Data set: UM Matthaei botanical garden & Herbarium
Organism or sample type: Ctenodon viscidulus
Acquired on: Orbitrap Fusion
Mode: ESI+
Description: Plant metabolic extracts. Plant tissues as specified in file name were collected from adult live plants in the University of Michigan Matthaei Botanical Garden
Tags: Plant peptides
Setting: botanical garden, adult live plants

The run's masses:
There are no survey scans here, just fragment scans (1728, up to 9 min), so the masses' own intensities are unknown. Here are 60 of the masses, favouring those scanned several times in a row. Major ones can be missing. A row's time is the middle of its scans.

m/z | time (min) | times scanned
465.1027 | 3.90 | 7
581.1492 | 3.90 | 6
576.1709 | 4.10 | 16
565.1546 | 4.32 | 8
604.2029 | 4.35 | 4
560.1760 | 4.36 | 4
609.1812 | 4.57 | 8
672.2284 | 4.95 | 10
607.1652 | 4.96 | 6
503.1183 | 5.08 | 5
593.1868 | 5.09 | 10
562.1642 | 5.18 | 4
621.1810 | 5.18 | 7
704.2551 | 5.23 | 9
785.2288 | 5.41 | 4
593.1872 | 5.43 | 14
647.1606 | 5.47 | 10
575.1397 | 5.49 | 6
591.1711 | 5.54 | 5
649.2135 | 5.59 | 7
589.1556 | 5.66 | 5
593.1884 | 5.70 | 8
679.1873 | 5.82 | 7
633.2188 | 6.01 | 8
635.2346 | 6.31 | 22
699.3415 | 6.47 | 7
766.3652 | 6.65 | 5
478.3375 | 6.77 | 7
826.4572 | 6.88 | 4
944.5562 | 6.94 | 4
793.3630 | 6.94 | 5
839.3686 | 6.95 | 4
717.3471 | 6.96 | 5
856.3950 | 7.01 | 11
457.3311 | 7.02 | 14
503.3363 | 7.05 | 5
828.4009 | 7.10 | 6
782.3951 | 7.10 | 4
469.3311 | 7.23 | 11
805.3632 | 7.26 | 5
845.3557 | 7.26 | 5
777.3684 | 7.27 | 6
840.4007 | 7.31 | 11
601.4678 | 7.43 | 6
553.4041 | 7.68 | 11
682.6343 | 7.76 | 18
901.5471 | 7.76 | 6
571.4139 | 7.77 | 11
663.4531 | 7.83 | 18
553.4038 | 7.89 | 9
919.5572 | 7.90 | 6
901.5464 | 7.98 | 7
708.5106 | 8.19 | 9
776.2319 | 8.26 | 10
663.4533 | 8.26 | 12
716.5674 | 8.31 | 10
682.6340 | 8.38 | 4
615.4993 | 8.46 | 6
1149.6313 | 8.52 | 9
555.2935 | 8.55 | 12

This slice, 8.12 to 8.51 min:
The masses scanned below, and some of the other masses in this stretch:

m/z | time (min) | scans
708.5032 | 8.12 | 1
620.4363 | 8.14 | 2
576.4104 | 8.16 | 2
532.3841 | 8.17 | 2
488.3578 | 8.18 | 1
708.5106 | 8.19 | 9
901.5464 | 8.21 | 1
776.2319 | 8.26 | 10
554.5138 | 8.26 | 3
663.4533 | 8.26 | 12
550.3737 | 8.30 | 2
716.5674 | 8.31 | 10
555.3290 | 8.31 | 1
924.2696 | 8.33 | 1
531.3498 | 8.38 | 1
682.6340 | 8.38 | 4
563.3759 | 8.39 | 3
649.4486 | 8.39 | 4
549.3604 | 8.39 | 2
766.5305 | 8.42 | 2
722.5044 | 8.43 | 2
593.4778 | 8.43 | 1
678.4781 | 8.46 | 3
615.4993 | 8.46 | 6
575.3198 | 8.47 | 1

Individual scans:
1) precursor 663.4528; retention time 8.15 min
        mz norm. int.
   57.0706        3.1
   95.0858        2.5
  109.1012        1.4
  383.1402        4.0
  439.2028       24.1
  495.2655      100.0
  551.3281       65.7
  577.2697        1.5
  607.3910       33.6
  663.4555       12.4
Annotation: C42H63O4P, seen as [M+H]+. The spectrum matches Tris(2,4-di-tert-butylphenyl)phosphate, CC(C)(C)c1ccc(OP(=O)(Oc2ccc(C(C)(C)C)cc2C(C)(C)C)Oc2ccc(C(C)(C)C)cc2C(C)(C)C)c(C(C)(C)C)c1 (MSI level 2). Class: Organic phosphoric acids and derivatives.
Peak assignments: m/z 383.1402 C22H24O4P+ | m/z 439.2028 C26H32O4P+ | m/z 495.2655 C30H40O4P+ | m/z 551.3281 C34H48O4P+ | m/z 607.3910 C38H56O4P+ (C4H8 lost) | m/z 663.4555 C42H64O4P+ precursor

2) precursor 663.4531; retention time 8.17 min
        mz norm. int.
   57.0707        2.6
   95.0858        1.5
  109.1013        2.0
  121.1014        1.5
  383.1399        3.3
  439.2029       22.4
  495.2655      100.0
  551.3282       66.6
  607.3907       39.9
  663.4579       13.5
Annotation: Tris(2,4-di-tert-butylphenyl)phosphate, C42H63O4P, [M+H]+, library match (level 2). SMILES C(C)(C)(C)c1cc(C(C)(C)C)ccc1OP(=O)(Oc1ccc(C(C)(C)C)cc1C(C)(C)C)Oc1ccc(C(C)(C)C)cc1C(C)(C)C Stereochemistry is not determined. Compound class: Organic phosphoric acids and derivatives.
Peak assignments: m/z 383.1399 C22H24O4P+ | m/z 439.2029 C26H32O4P+ | m/z 495.2655 C30H40O4P+ | m/z 551.3282 C34H48O4P+ | m/z 607.3907 C38H56O4P+ (C4H8 lost) | m/z 663.4579 C42H64O4P+ precursor

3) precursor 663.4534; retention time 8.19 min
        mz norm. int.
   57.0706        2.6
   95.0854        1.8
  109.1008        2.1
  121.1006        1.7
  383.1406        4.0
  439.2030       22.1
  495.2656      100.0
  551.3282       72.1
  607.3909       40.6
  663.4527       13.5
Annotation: Neutral formula C42H63O4P ([M+H]+); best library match Tris(2,4-di-tert-butylphenyl)phosphate, SMILES CC(C)(C)c1ccc(OP(=O)(Oc2ccc(C(C)(C)C)cc2C(C)(C)C)Oc2ccc(C(C)(C)C)cc2C(C)(C)C)c(C(C)(C)C)c1. Class: Organic phosphoric acids and derivatives.
Peak assignments: m/z 383.1406 C22H24O4P+ | m/z 439.2030 C26H32O4P+ | m/z 495.2656 C30H40O4P+ | m/z 551.3282 C34H48O4P+ | m/z 607.3909 C38H56O4P+ (C4H8 lost) | m/z 663.4527 C42H64O4P+ precursor

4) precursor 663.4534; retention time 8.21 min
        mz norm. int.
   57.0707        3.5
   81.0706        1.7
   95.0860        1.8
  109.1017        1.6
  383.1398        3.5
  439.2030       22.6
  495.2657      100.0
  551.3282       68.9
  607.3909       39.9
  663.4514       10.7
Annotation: Tris(2,4-di-tert-butylphenyl)phosphate, C42H63O4P, [M+H]+, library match (level 2). SMILES CC(C)(C)c1ccc(OP(=O)(Oc2ccc(C(C)(C)C)cc2C(C)(C)C)Oc2ccc(C(C)(C)C)cc2C(C)(C)C)c(C(C)(C)C)c1. Class: Organic acids and derivatives / Organic phosphoric acids and derivatives.
Peak assignments: m/z 383.1398 C22H24O4P+ | m/z 439.2030 C26H32O4P+ | m/z 495.2657 C30H40O4P+ | m/z 551.3282 C34H48O4P+ | m/z 607.3909 C38H56O4P+ (C4H8 lost) | m/z 663.4514 C42H64O4P+ precursor

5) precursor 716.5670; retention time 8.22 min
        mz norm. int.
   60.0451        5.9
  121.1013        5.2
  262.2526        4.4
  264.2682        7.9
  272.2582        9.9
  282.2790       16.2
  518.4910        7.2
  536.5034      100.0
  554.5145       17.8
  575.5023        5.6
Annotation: Composition C40H78NO9+; not identified further. Class: Sphingolipids.
Peak assignments: m/z 60.0451 C2H6NO+ | m/z 121.1013 C9H13+ | m/z 262.2526 C18H32N+ | m/z 264.2682 C18H34N+ | m/z 272.2582 C16H34NO2+ | m/z 282.2790 C18H36NO+ | m/z 518.4910 C34H64NO2+ | m/z 536.5034 C34H66NO3+ | m/z 554.5145 C34H68NO4+ | m/z 575.5023 C37H67O4+

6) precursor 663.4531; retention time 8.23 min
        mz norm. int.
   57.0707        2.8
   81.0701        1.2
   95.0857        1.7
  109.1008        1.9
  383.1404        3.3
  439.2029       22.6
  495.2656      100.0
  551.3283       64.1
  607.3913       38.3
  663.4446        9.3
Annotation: [M+H]+, C42H63O4P, CC(C)(C)c1ccc(OP(=O)(Oc2ccc(C(C)(C)C)cc2C(C)(C)C)Oc2ccc(C(C)(C)C)cc2C(C)(C)C)c(C(C)(C)C)c1, Tris(2,4-di-tert-butylphenyl)phosphate [level 2]. Class: Organic acids and derivatives > Organic phosphoric acids and derivatives.
Peak assignments: m/z 383.1404 C22H24O4P+ | m/z 439.2029 C26H32O4P+ | m/z 495.2656 C30H40O4P+ | m/z 551.3283 C34H48O4P+ | m/z 607.3913 C38H56O4P+ (C4H8 lost)

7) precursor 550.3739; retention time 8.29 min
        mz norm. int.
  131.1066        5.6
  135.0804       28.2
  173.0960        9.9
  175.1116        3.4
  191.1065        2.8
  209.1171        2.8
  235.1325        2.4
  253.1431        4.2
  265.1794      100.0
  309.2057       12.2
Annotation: [M+NH4]+ of C31H48O7; best candidate, uncertain: CCCCOCCOCC(O)COc1ccc(C(C)(C)c2ccc(OCC(O)COCCCC)cc2)cc1. Class: Benzene and substituted derivatives.
Candidates for C31H48O7 [M+NH4]+, with the chance of each: CCCCOCCOCC(O)COc1ccc(C(C)(C)c2ccc(OCC(O)COCCCC)cc2)cc1: 0.65 | CC(C)COCCOCC(O)COc1ccc(C(C)(C)c2ccc(OCC(O)COCC(C)C)cc2)cc1 (in silico): 0.03 | other: 0.32
Peak assignments: m/z 131.1066 C7H15O2+ | m/z 135.0804 C9H11O+ | m/z 173.0960 C12H13O+ | m/z 253.1431 C14H21O4+ | m/z 265.1794 C16H25O3+ | m/z 309.2057 C18H29O4+

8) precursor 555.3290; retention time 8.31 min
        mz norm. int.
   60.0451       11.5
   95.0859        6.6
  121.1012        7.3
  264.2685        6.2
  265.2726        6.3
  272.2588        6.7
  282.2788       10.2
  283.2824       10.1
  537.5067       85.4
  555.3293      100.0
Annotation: Comes out with scan 7, and the two masses fit one molecule, C31H48O7, as [M+NH4]+ there and [M+Na]+ here. The ion is then C31H48NaO7+.

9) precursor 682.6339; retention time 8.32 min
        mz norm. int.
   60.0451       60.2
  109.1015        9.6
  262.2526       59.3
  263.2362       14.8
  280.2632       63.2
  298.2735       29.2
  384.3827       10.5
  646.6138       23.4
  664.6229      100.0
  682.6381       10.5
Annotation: Likely formula C42H83NO5 ([M+H]+, ion C42H84NO5+).
Peak assignments: m/z 60.0451 C2H6NO+ | m/z 109.1015 C8H13+ | m/z 262.2526 C18H32N+ | m/z 263.2362 C18H31O+ | m/z 280.2632 C18H34NO+ | m/z 298.2735 C18H36NO2+ | m/z 384.3827 C24H50NO2+ | m/z 646.6138 C42H80NO3+ (2 H2O lost) | m/z 664.6229 C42H82NO4+ (H2O lost) | m/z 682.6381 C42H84NO5+ precursor

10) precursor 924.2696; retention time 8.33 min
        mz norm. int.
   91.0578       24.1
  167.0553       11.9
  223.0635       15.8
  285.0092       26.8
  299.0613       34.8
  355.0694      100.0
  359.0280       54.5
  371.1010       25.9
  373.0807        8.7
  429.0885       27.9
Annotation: Reads as siloxane background ion.

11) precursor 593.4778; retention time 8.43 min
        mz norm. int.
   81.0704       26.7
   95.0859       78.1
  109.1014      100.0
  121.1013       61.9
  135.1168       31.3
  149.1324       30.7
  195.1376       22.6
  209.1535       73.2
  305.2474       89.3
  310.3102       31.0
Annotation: Tentative composition C36H65O6+.
Peak assignments: m/z 81.0704 C6H9+ | m/z 95.0859 C7H11+ | m/z 109.1014 C8H13+ | m/z 121.1013 C9H13+ | m/z 135.1168 C10H15+ | m/z 149.1324 C11H17+ | m/z 195.1376 C12H19O2+ | m/z 209.1535 C13H21O2+ | m/z 305.2474 C20H33O2+

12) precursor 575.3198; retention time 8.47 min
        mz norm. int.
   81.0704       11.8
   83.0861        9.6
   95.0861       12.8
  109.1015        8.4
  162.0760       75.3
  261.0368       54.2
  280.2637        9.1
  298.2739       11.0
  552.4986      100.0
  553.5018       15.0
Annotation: Fragments with one fitting formula: 109.1015 C8H13+, 95.0861 C7H11+, 83.0861 C6H11+, 81.0704 C6H9+.

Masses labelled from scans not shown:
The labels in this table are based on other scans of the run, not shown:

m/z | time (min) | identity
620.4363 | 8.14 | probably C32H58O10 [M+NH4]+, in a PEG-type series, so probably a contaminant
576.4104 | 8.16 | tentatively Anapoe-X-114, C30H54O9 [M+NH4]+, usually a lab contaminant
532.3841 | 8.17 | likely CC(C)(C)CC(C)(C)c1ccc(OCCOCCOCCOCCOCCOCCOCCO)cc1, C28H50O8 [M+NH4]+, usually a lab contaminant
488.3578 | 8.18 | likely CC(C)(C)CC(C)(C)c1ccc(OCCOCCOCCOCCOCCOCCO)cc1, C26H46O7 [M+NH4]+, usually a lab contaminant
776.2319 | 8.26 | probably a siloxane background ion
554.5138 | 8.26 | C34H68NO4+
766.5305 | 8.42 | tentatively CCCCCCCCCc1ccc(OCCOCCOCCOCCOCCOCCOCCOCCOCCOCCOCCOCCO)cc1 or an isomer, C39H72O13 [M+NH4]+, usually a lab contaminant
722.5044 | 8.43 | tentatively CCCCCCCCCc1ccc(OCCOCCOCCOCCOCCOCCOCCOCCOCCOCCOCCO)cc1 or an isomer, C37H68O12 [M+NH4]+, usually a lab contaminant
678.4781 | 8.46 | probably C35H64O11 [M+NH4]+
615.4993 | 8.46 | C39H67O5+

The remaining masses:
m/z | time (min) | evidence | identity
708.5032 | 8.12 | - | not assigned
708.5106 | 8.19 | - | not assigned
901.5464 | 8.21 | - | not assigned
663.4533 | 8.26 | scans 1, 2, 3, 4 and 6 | putatively Tris(2,4-di-tert-butylphenyl)phosphate, C42H63O4P [M+H]+, usually a lab contaminant
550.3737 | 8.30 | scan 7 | tentatively CCCCOCCOCC(O)COc1ccc(C(C)(C)c2ccc(OCC(O)COCCCC)cc2)cc1, C31H48O7 [M+NH4]+, usually a lab contaminant
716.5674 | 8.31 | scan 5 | C40H78NO9+
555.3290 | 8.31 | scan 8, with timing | probably [M+Na]+ of the molecule that gives 550.3737 (C31H48O7), usually a lab contaminant
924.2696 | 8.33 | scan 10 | probably a siloxane background ion
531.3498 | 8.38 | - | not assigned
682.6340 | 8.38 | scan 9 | probably C42H83NO5 [M+H]+
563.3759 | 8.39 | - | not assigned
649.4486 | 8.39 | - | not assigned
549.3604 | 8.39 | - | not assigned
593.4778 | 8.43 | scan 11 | tentatively C36H65O6+
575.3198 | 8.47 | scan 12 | not assigned

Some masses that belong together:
- At 8.30 min, 2 masses probably come from one molecule, tentatively CCCCOCCOCC(O)COc1ccc(C(C)(C)c2ccc(OCC(O)COCCCC)cc2)cc1 (C31H48O7), usually a lab contaminant: 550.3737 [M+NH4]+ and 555.3290 [M+Na]+.